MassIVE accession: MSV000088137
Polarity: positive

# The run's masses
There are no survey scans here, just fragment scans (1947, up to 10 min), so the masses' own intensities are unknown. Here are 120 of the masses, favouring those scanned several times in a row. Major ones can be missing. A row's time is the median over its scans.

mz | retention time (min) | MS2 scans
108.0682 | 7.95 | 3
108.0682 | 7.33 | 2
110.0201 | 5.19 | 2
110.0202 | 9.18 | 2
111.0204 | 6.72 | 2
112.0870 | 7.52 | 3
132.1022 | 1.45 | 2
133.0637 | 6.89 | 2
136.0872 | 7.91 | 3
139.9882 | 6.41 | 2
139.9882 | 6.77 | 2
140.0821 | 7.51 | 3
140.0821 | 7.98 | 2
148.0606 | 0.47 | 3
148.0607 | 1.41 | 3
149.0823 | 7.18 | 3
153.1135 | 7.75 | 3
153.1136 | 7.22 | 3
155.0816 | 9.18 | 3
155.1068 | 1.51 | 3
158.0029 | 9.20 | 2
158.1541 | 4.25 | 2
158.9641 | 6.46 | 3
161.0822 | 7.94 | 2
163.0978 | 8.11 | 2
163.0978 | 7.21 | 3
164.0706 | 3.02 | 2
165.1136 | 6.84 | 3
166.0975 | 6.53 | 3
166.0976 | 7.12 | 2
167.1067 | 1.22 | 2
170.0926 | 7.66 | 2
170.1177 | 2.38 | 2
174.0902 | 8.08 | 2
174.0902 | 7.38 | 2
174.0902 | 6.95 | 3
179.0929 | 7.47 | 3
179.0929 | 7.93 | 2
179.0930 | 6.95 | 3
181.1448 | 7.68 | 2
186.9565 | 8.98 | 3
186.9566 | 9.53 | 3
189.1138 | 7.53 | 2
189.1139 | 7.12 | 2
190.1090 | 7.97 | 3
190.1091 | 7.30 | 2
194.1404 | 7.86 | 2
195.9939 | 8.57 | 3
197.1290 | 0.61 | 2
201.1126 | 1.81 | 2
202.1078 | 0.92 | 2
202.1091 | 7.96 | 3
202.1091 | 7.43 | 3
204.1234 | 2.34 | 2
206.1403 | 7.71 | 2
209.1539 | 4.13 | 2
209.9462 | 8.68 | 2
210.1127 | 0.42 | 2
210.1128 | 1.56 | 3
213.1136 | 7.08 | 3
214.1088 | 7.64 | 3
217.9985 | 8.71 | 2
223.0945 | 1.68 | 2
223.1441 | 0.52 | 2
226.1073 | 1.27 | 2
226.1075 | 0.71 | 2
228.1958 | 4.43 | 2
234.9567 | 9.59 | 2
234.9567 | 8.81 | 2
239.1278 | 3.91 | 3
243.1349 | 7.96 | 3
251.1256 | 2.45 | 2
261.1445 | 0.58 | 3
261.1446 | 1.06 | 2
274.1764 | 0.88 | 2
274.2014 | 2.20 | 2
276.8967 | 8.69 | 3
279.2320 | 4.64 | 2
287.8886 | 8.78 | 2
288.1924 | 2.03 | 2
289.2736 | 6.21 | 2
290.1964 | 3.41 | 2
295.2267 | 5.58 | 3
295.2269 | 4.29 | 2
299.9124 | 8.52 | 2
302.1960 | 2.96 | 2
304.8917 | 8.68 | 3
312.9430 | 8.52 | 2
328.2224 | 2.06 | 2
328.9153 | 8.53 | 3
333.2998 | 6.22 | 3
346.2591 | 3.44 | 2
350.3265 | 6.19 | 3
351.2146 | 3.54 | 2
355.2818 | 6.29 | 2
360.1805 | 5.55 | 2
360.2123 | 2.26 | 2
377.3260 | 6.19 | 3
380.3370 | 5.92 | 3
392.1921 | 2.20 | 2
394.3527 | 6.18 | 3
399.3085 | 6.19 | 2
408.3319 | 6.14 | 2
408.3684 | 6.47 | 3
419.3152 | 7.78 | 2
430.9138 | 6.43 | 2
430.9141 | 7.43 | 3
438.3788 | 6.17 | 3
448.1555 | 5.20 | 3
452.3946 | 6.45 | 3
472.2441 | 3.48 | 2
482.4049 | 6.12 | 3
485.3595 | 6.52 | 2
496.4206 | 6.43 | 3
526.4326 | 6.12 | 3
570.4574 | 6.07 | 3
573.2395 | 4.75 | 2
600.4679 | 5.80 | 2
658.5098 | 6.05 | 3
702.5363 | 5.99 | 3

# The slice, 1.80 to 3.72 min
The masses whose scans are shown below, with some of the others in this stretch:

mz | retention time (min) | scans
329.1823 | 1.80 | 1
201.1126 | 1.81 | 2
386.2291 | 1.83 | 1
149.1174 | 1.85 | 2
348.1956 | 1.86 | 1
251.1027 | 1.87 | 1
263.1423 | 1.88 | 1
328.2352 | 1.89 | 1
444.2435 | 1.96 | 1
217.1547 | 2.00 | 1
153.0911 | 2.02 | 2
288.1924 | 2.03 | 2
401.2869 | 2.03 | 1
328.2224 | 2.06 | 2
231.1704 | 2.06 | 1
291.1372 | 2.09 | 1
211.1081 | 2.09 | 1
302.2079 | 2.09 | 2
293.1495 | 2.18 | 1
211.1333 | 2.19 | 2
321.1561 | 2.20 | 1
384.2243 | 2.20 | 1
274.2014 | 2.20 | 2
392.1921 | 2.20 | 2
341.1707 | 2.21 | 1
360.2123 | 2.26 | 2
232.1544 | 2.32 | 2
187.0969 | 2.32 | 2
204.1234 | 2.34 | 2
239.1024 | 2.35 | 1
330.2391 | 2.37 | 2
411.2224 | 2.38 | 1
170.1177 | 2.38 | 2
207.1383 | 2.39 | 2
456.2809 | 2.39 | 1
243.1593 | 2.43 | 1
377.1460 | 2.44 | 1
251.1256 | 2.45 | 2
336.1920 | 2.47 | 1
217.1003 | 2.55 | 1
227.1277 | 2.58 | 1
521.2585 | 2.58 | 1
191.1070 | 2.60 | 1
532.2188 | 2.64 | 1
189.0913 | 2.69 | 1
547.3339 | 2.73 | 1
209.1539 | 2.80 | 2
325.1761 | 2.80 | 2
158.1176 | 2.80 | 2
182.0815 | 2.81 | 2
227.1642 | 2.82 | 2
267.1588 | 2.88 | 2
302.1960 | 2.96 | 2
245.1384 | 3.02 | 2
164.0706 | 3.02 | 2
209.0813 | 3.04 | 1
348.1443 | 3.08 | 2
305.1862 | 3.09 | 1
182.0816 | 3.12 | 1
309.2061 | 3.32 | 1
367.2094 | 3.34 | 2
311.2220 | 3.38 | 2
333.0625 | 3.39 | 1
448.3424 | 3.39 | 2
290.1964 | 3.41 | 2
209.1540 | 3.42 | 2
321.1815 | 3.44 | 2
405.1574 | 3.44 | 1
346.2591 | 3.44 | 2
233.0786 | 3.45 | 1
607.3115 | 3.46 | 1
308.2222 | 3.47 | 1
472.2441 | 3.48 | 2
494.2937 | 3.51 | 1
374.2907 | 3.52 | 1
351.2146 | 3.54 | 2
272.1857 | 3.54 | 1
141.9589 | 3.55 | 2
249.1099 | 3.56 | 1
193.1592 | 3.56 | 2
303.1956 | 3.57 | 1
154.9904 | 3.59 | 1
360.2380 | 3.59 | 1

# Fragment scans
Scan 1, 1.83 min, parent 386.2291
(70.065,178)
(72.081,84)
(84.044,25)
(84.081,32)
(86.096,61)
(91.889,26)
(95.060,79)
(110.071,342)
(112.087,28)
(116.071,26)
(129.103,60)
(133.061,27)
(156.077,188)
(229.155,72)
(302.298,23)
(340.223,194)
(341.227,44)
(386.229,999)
Best ion formula, uncertain: C18H32N3O6+.
Fragment ions:
  m/z 70.065 C4H8N+
  m/z 72.081 C4H10N+
  m/z 84.044 C4H6NO+
  m/z 84.081 C5H10N+
  m/z 86.096 C5H12N+
  m/z 95.060 C5H7N2+
  m/z 110.071 C5H8N3+
  m/z 112.087 C5H10N3+
  m/z 116.071 C5H10NO2+
  m/z 129.103 C6H13N2O+
  m/z 133.061 C4H9N2O3+
  m/z 156.077 C6H10N3O2+
  m/z 229.155 C11H21N2O3+
  m/z 340.223 C17H30N3O4+ (loss of CH2O2)
  m/z 386.229 precursor

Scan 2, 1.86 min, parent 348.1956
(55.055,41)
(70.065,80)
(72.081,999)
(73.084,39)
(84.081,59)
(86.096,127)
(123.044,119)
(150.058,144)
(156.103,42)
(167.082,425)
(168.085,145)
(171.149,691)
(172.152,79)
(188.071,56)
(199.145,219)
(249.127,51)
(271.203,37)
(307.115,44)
[M+H]+ of C15H29N3O4S; a weak lead is Val-Val-Met, CSCCC(NC(=O)C(NC(=O)C(N)C(C)C)C(C)C)C(=O)O or something close to it.
Fragment ions:
  m/z 55.055 C4H7+
  m/z 70.065 C4H8N+
  m/z 72.081 C4H10N+
  m/z 84.081 C5H10N+
  m/z 86.096 C5H12N+
  m/z 123.044 C7H7O2+
  m/z 150.058 C5H12NO2S+
  m/z 156.103 C8H14NO2+
  m/z 167.082 C8H11N2O2+
  m/z 171.149 C9H19N2O+
  m/z 188.071 C11H10NO2+
  m/z 199.145 C10H19N2O2+
  m/z 249.127 C10H21N2O3S+ (loss of C5H9NO)

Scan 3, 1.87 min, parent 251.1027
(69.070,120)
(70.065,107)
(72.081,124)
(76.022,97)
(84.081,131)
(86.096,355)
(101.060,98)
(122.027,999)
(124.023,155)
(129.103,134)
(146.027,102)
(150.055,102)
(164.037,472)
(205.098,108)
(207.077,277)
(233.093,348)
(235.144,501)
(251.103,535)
Ion C12H15N2O4+, likely [M+H]+ of C12H14N2O4; structure open.

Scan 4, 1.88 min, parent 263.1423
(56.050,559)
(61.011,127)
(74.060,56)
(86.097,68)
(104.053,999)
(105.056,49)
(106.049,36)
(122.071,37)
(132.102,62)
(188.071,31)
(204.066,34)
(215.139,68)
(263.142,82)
Ion C11H23N2O3S+, likely [M+H]+ of C11H22N2O3S; structure open. Class: Carboxylic acids and derivatives.
Fragment ions:
  m/z 56.050 C3H6N+
  m/z 61.011 C2H5S+
  m/z 74.060 C3H8NO+
  m/z 86.097 C5H12N+
  m/z 104.053 C4H10NS+
  m/z 132.102 C6H14NO2+
  m/z 215.139 C10H19N2O3+ (loss of CH4S)
  m/z 263.142 precursor

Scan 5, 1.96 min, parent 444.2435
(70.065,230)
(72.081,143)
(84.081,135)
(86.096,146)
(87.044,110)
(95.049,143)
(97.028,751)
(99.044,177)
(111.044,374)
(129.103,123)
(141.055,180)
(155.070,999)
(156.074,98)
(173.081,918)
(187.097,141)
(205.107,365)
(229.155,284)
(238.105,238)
Composition C18H38NO11+; not identified further. Class: Organooxygen compounds.
Fragment ions:
  m/z 87.044 C4H7O2+
  m/z 95.049 C6H7O+
  m/z 97.028 C5H5O2+
  m/z 99.044 C5H7O2+
  m/z 111.044 C6H7O2+
  m/z 141.055 C7H9O3+
  m/z 155.070 C8H11O3+
  m/z 173.081 C8H13O4+
  m/z 187.097 C9H15O4+
  m/z 205.107 C9H17O5+

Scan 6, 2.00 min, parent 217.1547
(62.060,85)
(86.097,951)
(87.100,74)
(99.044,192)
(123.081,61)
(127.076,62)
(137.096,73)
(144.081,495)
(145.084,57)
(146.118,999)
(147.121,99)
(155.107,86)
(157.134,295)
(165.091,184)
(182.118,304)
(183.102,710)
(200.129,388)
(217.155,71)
Ion C10H21N2O3+, likely [M+H]+ of C10H20N2O3; structure open. Class: Carboxylic acids and derivatives.
Fragment ions:
  m/z 62.060 C2H8NO+
  m/z 86.097 C5H12N+
  m/z 99.044 C5H7O2+
  m/z 123.081 C8H11O+
  m/z 127.076 C7H11O2+ (loss of C3H10N2O)
  m/z 137.096 C9H13O+
  m/z 146.118 C7H16NO2+ (loss of C3H5NO)
  m/z 155.107 C9H15O2+ (loss of CH6N2O)
  m/z 157.134 C8H17N2O+ (loss of C2H4O2)
  m/z 182.118 C10H16NO2+ (loss of H2O + NH3)
  m/z 200.129 C10H18NO3+ (loss of NH3)
  m/z 217.155 precursor
Chance of each structure for C10H20N2O3 [M+H]+:
  COC(=O)C(CC(C)C)NC(=O)C(C)N (in silico) (0.07)
  CCC(C)C(NC(=O)C(C)N)C(=O)OC (in silico) (0.03)
  something else (0.90)

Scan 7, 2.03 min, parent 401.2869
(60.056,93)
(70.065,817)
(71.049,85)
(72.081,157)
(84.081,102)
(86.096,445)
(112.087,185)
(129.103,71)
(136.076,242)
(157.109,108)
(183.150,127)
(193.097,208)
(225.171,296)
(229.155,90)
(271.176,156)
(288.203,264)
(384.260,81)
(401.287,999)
Ion C18H37N6O4+, likely [M+H]+ of C18H36N6O4; structure open.
Fragment ions:
  m/z 70.065 C4H8N+
  m/z 71.049 C4H7O+
  m/z 72.081 C4H10N+
  m/z 84.081 C5H10N+
  m/z 86.096 C5H12N+
  m/z 112.087 C5H10N3+
  m/z 129.103 C6H13N2O+
  m/z 136.076 C8H10NO+
  m/z 157.109 C6H13N4O+
  m/z 183.150 C10H19N2O+
  m/z 193.097 C10H13N2O2+
  m/z 225.171 C11H21N4O+
  m/z 229.155 C11H21N2O3+
  m/z 271.176 C12H23N4O3+
  m/z 288.203 C12H26N5O3+
  m/z 384.260 C18H34N5O4+ (loss of NH3)
  m/z 401.287 precursor
Chance of each structure for C18H36N6O4 [M+H]+:
  Arg-Ile-Ile, CCC(C)C(NC(=O)C(NC(=O)C(N)CCCN=C(N)N)C(C)CC)C(=O)O (0.08)
  Arg-Ile-Leu, CCC(C)C(NC(=O)C(N)CCCN=C(N)N)C(=O)NC(CC(C)C)C(=O)O (0.04)
  Arg-Leu-Ile, CCC(C)C(NC(=O)C(CC(C)C)NC(=O)C(N)CCCN=C(N)N)C(=O)O (0.04)
  something else (0.84)

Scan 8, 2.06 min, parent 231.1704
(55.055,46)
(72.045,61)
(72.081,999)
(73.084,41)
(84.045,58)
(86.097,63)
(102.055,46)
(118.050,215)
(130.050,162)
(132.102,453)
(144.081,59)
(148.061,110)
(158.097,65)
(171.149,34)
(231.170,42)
Ion C11H23N2O3+, likely [M+H]+ of C11H22N2O3; structure open. Class: Carboxylic acids and derivatives.
Fragment ions:
  m/z 55.055 C4H7+
  m/z 72.045 C3H6NO+
  m/z 72.081 C4H10N+
  m/z 84.045 C4H6NO+
  m/z 86.097 C5H12N+
  m/z 102.055 C4H8NO2+
  m/z 118.050 C4H8NO3+
  m/z 130.050 C5H8NO3+
  m/z 132.102 C6H14NO2+ (loss of C5H9NO)
  m/z 231.170 precursor

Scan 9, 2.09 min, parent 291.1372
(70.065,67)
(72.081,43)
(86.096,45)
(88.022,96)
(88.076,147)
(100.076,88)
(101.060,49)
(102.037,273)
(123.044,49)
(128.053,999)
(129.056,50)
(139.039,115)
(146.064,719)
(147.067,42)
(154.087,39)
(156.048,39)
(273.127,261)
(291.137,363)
Best formula C12H22N2O4S as [M+H]+; not identified further.
Fragment ions:
  m/z 70.065 C4H8N+
  m/z 72.081 C4H10N+
  m/z 86.096 C5H12N+
  m/z 88.022 C3H6NS+
  m/z 88.076 C4H10NO+
  m/z 100.076 C5H10NO+
  m/z 101.060 C5H9O2+
  m/z 102.037 C4H8NS+
  m/z 123.044 C7H7O2+
  m/z 128.053 C6H10NS+
  m/z 139.039 C7H7O3+
  m/z 146.064 C6H12NOS+
  m/z 273.127 C12H21N2O3S+ (loss of H2O)
  m/z 291.137 precursor

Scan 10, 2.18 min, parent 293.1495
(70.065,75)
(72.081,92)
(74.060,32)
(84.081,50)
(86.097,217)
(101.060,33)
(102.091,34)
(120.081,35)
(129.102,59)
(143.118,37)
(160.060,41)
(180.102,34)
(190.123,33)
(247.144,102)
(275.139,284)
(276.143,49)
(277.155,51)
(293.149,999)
Composition C15H21N2O4+; not identified further.
Fragment ions:
  m/z 70.065 C4H8N+
  m/z 72.081 C4H10N+
  m/z 74.060 C3H8NO+
  m/z 84.081 C5H10N+
  m/z 86.097 C5H12N+
  m/z 101.060 C5H9O2+
  m/z 102.091 C5H12NO+
  m/z 120.081 C8H10N+
  m/z 129.102 C6H13N2O+
  m/z 143.118 C7H15N2O+
  m/z 160.060 C6H10NO4+
  m/z 180.102 C10H14NO2+
  m/z 190.123 C12H16NO+
  m/z 247.144 C14H19N2O2+ (loss of CH2O2)
  m/z 275.139 C15H19N2O3+ (loss of H2O)
  m/z 293.149 precursor

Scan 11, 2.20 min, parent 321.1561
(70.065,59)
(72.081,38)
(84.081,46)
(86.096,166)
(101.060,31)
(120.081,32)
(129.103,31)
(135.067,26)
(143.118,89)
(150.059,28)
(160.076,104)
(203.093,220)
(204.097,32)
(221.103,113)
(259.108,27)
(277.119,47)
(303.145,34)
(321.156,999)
C15H21N4O4+ fits the precursor's mass; [M+H]+ of C15H20N4O4. Structure not assigned.
Fragment ions:
  m/z 70.065 C4H8N+
  m/z 72.081 C4H10N+
  m/z 84.081 C5H10N+
  m/z 86.096 C5H12N+
  m/z 101.060 C5H9O2+
  m/z 120.081 C8H10N+
  m/z 129.103 C6H13N2O+
  m/z 135.067 C6H7N4+
  m/z 143.118 C7H15N2O+
  m/z 160.076 C10H10NO+
  m/z 203.093 C10H11N4O+
  m/z 221.103 C10H13N4O2+
  m/z 259.108 C14H15N2O3+ (loss of CH6N2O)
  m/z 277.119 C14H17N2O4+ (loss of CH4N2)
  m/z 303.145 C15H19N4O3+ (loss of H2O)
  m/z 321.156 precursor

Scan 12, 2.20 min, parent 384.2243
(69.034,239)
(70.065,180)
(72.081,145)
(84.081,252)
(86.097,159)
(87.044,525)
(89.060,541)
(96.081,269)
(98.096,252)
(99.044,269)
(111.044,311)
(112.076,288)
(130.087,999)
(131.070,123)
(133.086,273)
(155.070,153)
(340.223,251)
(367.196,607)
Best ion formula, uncertain: C17H30N5O5+.
Fragment ions:
  m/z 69.034 C4H5O+
  m/z 70.065 C4H8N+
  m/z 72.081 C4H10N+
  m/z 84.081 C5H10N+
  m/z 86.097 C5H12N+
  m/z 87.044 C4H7O2+
  m/z 96.081 C6H10N+
  m/z 98.096 C6H12N+
  m/z 99.044 C5H7O2+
  m/z 111.044 C6H7O2+
  m/z 112.076 C6H10NO+
  m/z 130.087 C6H12NO2+
  m/z 131.070 C6H11O3+
  m/z 155.070 C8H11O3+
  m/z 367.196 C17H27N4O5+ (loss of NH3)

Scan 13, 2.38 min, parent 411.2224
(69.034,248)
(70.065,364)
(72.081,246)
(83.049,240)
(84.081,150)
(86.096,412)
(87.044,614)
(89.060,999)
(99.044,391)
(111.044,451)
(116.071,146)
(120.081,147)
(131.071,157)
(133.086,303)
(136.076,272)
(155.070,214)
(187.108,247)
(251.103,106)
By mass alone: 155.070 C8H11O3+, 136.076 C8H10NO+, 133.086 C6H13O3+, 131.071 C6H11O3+, 120.081 C8H10N+, 116.071 C5H10NO2+, 111.044 C6H7O2+, 99.044 C5H7O2+, 89.060 C4H9O2+, 87.044 C4H7O2+, 86.096 C5H12N+, 84.081 C5H10N+, 83.049 C5H7O+, 72.081 C4H10N+, 70.065 C4H8N+, 69.034 C4H5O+. Commonly read as 136.076 (tyrosine immonium), 133.086 (polyethylene glycol unit), 89.060 (polyethylene glycol unit), though other structures fit. No confident formula. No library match.

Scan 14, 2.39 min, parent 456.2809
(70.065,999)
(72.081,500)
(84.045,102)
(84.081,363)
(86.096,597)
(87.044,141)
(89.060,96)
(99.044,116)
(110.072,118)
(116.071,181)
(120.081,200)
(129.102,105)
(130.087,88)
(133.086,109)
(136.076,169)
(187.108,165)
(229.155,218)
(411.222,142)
Precursor loses C2H7N to 411.222. By mass alone: 136.076 C8H10NO+, 133.086 C6H13O3+, 130.087 C6H12NO2+, 129.102 C6H13N2O+, 120.081 C8H10N+, 116.071 C5H10NO2+, 110.072 C5H8N3+, 99.044 C5H7O2+, 89.060 C4H9O2+, 87.044 C4H7O2+, 86.096 C5H12N+, 84.081 C5H10N+, 84.045 C4H6NO+, 72.081 C4H10N+, 70.065 C4H8N+. Commonly read as 136.076 (tyrosine immonium), 120.081 (phenylalanine immonium), 86.096 (leucine or isoleucine immonium), though other structures fit. No confident formula. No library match.

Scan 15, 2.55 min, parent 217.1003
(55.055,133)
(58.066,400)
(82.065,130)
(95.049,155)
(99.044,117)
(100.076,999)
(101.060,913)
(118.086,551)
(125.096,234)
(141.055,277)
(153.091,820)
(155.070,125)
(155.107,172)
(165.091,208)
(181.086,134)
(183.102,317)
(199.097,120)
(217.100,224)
By mass alone: 155.107 C9H15O2+, 125.096 C8H13O+, 118.086 C5H12NO2+, 101.060 C5H9O2+, 100.076 C5H10NO+, 99.044 C5H7O2+, 95.049 C6H7O+, 82.065 C5H8N+, 58.066 C3H8N+, 55.055 C4H7+. Candidate ion formulas, none certain: C9H17N2O2S+ 0.25. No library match.

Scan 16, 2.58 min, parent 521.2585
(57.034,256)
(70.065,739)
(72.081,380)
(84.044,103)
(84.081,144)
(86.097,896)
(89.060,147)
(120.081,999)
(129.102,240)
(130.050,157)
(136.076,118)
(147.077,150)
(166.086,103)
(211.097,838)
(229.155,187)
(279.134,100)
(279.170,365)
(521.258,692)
By mass alone: 147.077 C5H11N2O3+, 136.076 C8H10NO+, 130.050 C5H8NO3+, 129.102 C6H13N2O+, 120.081 C8H10N+, 89.060 C4H9O2+, 86.097 C5H12N+, 84.081 C5H10N+, 84.044 C4H6NO+, 72.081 C4H10N+, 70.065 C4H8N+, 57.034 C3H5O+. Commonly read as 120.081 (phenylalanine immonium), 86.097 (leucine or isoleucine immonium), 70.065 (proline immonium), though other structures fit. No confident formula. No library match.

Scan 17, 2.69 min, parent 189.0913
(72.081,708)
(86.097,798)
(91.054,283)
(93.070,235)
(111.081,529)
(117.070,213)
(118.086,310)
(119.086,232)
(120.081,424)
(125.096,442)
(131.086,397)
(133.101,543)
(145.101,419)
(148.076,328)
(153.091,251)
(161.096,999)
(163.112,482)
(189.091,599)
Precursor loses CO to 161.096, CO2 to 145.101. By mass alone: 145.101 C11H13+, 133.101 C10H13+, 131.086 C10H11+, 125.096 C8H13O+, 120.081 C8H10N+, 119.086 C9H11+, 117.070 C9H9+, 111.081 C7H11O+, 93.070 C7H9+, 91.054 C7H7+, 86.097 C5H12N+, 72.081 C4H10N+. Commonly read as 120.081 (phenylalanine immonium), 91.054 (benzyl or tropylium), 86.097 (leucine or isoleucine immonium), though other structures fit. No confident formula. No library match.

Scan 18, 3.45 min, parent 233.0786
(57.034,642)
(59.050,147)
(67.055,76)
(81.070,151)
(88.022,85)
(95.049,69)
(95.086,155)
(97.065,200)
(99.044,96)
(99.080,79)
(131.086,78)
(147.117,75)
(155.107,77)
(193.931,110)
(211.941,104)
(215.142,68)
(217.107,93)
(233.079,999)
Ion C11H14NaO4+, likely [M+Na]+ of C11H14O4; structure open. Class: Carboxylic acids and derivatives.
Fragment ions:
  m/z 57.034 C3H5O+
  m/z 59.050 C3H7O+
  m/z 67.055 C5H7+
  m/z 81.070 C6H9+
  m/z 95.049 C6H7O+
  m/z 95.086 C7H11+
  m/z 97.065 C6H9O+
  m/z 99.044 C5H7O2+
  m/z 99.080 C6H11O+
  m/z 131.086 C10H11+
  m/z 233.079 precursor
Chance of each structure for C11H14O4 [M+Na]+:
  Dimethyl carbate, COC(=O)C1C2C=CC(C2)C1C(=O)OC (0.47)
  something else (0.53)

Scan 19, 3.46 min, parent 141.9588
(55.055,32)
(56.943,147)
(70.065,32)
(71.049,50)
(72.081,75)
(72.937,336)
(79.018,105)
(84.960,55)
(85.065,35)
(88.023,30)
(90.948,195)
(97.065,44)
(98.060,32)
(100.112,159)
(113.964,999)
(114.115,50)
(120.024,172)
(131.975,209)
Reads as inorganic or metal-containing ion.

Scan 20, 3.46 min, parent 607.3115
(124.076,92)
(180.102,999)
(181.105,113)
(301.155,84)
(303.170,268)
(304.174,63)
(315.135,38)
Best ion formula, uncertain: C33H43N4O7+. Class: Tetrapyrroles and derivatives.
Fragment ions:
  m/z 124.076 C7H10NO+
  m/z 180.102 C10H14NO2+
  m/z 301.155 C17H21N2O3+
  m/z 303.170 C17H23N2O3+

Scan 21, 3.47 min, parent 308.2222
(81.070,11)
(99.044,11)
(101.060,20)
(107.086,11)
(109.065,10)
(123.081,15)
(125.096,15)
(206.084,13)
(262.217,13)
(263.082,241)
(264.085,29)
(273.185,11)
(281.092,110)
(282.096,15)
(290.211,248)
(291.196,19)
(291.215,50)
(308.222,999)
Composition C18H30NO3+; not identified further.

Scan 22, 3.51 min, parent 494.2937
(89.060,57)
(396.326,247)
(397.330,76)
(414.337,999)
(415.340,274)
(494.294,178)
Ion C27H44NO5S+, likely [M+H]+ of C27H43NO5S; structure open.
Fragment ions:
  m/z 396.326 C27H42NO+ (loss of H2O4S)
  m/z 414.337 C27H44NO2+ (loss of SO3)
  m/z 494.294 precursor

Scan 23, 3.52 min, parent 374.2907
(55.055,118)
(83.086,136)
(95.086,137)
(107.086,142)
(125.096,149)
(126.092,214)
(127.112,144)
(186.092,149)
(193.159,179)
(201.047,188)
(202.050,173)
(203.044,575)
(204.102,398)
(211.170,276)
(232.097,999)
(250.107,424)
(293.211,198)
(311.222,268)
Best ion formula, uncertain: C20H40NO5+.

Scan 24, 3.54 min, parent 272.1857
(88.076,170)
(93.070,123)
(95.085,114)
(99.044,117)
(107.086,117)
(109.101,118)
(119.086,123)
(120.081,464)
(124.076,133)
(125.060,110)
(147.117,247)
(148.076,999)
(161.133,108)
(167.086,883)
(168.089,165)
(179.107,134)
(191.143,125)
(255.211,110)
Best ion formula, uncertain: C14H26NO4+.
Fragment ions:
  m/z 93.070 C7H9+
  m/z 95.085 C7H11+
  m/z 99.044 C5H7O2+
  m/z 107.086 C8H11+
  m/z 109.101 C8H13+
  m/z 119.086 C9H11+
  m/z 125.060 C7H9O2+
  m/z 147.117 C11H15+
  m/z 161.133 C12H17+
  m/z 179.107 C11H15O2+
  m/z 191.143 C13H19O+

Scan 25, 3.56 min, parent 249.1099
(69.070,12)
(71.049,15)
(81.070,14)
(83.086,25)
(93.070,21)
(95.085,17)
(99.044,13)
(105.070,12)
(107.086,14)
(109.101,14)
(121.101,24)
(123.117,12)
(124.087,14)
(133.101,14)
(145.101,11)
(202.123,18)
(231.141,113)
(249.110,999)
Ion C12H18NaO4+, likely [M+Na]+ of C12H18O4; structure open.
Fragment ions:
  m/z 69.070 C5H9+
  m/z 71.049 C4H7O+
  m/z 81.070 C6H9+
  m/z 83.086 C6H11+
  m/z 93.070 C7H9+
  m/z 95.085 C7H11+
  m/z 99.044 C5H7O2+
  m/z 105.070 C8H9+
  m/z 107.086 C8H11+
  m/z 109.101 C8H13+
  m/z 121.101 C9H13+
  m/z 123.117 C9H15+
  m/z 133.101 C10H13+
  m/z 145.101 C11H13+
  m/z 249.110 precursor

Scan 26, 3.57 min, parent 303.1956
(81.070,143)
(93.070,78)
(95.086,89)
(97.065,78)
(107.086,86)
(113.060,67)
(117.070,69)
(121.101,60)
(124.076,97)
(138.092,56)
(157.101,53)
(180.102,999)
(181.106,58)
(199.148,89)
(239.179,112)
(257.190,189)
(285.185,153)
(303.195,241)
Ion C19H27O3+, likely [M+H]+ of C19H26O3; structure open. Some main peaks are unassigned, so the spectrum may be mixed.

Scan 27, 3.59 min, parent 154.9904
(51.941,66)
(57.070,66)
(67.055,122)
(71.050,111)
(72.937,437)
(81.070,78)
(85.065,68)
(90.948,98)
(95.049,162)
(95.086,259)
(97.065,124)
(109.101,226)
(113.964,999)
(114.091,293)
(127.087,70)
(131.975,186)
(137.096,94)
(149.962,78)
Reads as iron adduct ion (FeC4H7N2O+).

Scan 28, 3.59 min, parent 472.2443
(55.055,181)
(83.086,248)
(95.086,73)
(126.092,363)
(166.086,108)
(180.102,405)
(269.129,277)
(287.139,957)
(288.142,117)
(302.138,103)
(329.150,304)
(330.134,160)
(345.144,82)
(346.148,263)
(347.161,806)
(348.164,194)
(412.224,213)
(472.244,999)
Best ion formula, uncertain: C25H34N3O6+.
Fragment ions:
  m/z 55.055 C4H7+
  m/z 83.086 C6H11+
  m/z 95.086 C7H11+
  m/z 126.092 C7H12NO+
  m/z 166.086 C9H12NO2+
  m/z 180.102 C10H14NO2+
  m/z 269.129 C16H17N2O2+
  m/z 287.139 C16H19N2O3+
  m/z 302.138 C17H20NO4+
  m/z 329.150 C18H21N2O4+
  m/z 330.134 C18H20NO5+
  m/z 345.144 C18H21N2O5+
  m/z 347.161 C18H23N2O5+
  m/z 412.224 C23H30N3O4+ (loss of C2H4O2)
  m/z 472.244 precursor

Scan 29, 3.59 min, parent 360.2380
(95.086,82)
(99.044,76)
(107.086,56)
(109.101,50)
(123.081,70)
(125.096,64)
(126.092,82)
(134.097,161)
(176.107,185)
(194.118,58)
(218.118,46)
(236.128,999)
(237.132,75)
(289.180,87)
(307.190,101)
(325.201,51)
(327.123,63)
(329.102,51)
Ion C18H34NO6+, likely [M+NH4]+ of C18H30O6; structure open. Some main peaks are unassigned, so the spectrum may be mixed.

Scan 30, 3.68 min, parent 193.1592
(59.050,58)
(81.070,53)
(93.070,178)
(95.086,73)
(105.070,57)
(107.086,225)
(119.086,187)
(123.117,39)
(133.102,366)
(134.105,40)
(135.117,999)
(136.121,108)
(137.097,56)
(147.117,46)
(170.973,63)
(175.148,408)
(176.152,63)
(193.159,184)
Ion C13H21O+, likely [M+H]+ of C13H20O; structure open.
Fragment ions:
  m/z 59.050 C3H7O+
  m/z 81.070 C6H9+
  m/z 93.070 C7H9+
  m/z 95.086 C7H11+ (loss of C6H10O)
  m/z 105.070 C8H9+ (loss of C5H12O)
  m/z 107.086 C8H11+ (loss of C5H10O)
  m/z 119.086 C9H11+ (loss of C4H10O)
  m/z 133.102 C10H13+ (loss of C3H8O)
  m/z 135.117 C10H15+ (loss of C3H6O)
  m/z 137.097 C9H13O+ (loss of C4H8)
  m/z 147.117 C11H15+ (loss of C2H6O)
  m/z 175.148 C13H19+ (loss of H2O)
  m/z 193.159 precursor
Chance of each structure for C13H20O [M+H]+:
  Ionone, CC(=O)C=CC1C(C)=CCCC1(C)C (0.10)
  1-(3-methyl-6-prop-1-en-2-ylcyclohex-2-en-1-yl)propan-2-one, C=C(C)C1CCC(C)=CC1CC(C)=O (0.05)
  pseudoionone, CC(=O)C=CC=C(C)CCC=C(C)C (0.04)
  something else (0.81)

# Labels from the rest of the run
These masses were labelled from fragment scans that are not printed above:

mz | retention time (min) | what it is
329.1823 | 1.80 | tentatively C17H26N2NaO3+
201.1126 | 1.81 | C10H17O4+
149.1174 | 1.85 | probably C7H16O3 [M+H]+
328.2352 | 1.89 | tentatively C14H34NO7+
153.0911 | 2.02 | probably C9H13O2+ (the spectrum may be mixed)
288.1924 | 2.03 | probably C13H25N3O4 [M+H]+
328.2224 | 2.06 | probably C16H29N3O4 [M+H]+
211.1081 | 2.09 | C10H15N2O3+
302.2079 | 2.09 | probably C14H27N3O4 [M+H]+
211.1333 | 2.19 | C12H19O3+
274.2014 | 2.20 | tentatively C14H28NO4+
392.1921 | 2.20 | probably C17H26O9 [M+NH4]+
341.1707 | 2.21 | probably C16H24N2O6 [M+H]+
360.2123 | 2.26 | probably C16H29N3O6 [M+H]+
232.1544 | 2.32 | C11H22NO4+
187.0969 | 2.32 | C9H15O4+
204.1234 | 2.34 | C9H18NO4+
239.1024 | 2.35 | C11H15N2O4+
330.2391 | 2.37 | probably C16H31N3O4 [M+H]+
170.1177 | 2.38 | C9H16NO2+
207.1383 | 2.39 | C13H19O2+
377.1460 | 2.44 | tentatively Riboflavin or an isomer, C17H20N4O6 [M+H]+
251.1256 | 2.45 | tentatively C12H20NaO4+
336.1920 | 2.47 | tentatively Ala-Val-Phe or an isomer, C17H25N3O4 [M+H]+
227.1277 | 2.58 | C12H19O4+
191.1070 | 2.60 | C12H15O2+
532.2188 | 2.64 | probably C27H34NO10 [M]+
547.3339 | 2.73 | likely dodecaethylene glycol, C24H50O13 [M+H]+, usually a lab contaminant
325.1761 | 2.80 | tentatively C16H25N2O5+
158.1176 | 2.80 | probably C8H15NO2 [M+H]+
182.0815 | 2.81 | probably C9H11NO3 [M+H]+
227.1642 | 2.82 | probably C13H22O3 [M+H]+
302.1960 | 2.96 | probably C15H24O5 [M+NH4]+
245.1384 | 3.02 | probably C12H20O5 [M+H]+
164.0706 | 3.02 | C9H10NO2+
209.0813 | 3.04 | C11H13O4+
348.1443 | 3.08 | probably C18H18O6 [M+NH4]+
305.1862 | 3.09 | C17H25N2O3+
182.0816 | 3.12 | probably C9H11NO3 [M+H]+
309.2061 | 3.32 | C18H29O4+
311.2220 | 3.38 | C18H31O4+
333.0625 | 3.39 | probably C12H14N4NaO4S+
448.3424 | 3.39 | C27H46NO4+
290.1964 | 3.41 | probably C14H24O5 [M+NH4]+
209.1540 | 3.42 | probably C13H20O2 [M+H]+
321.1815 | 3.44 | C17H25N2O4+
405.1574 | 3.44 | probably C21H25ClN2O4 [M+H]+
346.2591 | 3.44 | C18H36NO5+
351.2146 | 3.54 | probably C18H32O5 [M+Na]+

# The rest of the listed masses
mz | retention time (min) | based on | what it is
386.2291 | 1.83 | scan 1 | tentatively C18H32N3O6+
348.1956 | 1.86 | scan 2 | tentatively Val-Val-Met or an isomer, C15H29N3O4S [M+H]+
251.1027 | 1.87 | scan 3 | probably C12H14N2O4 [M+H]+
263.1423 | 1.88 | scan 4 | probably C11H22N2O3S [M+H]+
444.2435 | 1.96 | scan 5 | C18H38NO11+
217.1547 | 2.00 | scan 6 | probably C10H20N2O3 [M+H]+
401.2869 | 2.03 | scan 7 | probably C18H36N6O4 [M+H]+
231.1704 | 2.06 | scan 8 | probably C11H22N2O3 [M+H]+
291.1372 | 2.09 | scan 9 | probably C12H22N2O4S [M+H]+
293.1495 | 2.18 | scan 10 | C15H21N2O4+
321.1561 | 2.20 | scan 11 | probably C15H20N4O4 [M+H]+
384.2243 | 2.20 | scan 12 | tentatively C17H30N5O5+
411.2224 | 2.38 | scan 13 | no label
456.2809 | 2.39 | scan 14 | no label
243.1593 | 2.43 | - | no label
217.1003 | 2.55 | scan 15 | no label
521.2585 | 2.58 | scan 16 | no label
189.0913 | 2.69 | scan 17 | no label
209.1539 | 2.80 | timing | probably [M+H-H2O]+ of the molecule that gives 227.1642 (C13H22O3)
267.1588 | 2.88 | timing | probably [M+H-H2O]+ of the molecule that gives 302.1960 (C15H24O5)
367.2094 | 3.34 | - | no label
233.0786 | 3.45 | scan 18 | probably C11H14O4 [M+Na]+
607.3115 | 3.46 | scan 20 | tentatively C33H43N4O7+
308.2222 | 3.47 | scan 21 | probably C18H30NO3+
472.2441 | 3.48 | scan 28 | tentatively C25H34N3O6+
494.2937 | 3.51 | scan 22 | probably C27H43NO5S [M+H]+
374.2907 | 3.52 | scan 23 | tentatively C20H40NO5+
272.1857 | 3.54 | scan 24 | tentatively C14H26NO4+
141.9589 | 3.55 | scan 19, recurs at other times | probably an inorganic or metal-containing ion (perhaps background, or a peak's tail)
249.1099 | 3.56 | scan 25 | probably C12H18O4 [M+Na]+
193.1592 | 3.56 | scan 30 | probably C13H20O [M+H]+
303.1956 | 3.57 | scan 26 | probably C19H26O3 [M+H]+ (the spectrum may be mixed)
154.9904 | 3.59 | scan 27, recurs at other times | probably an iron adduct ion (perhaps background, or a peak's tail)
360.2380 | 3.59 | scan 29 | probably C18H30O6 [M+NH4]+ (the spectrum may be mixed)

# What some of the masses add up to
- At 2.82 min, 2 masses probably come from one molecule, C13H22O3: 227.1642 [M+H]+ and 209.1539 [M+H-H2O]+.
- At 2.96 min, 2 masses probably come from one molecule, C15H24O5: 302.1960 [M+NH4]+ and 267.1588 [M+H-H2O]+.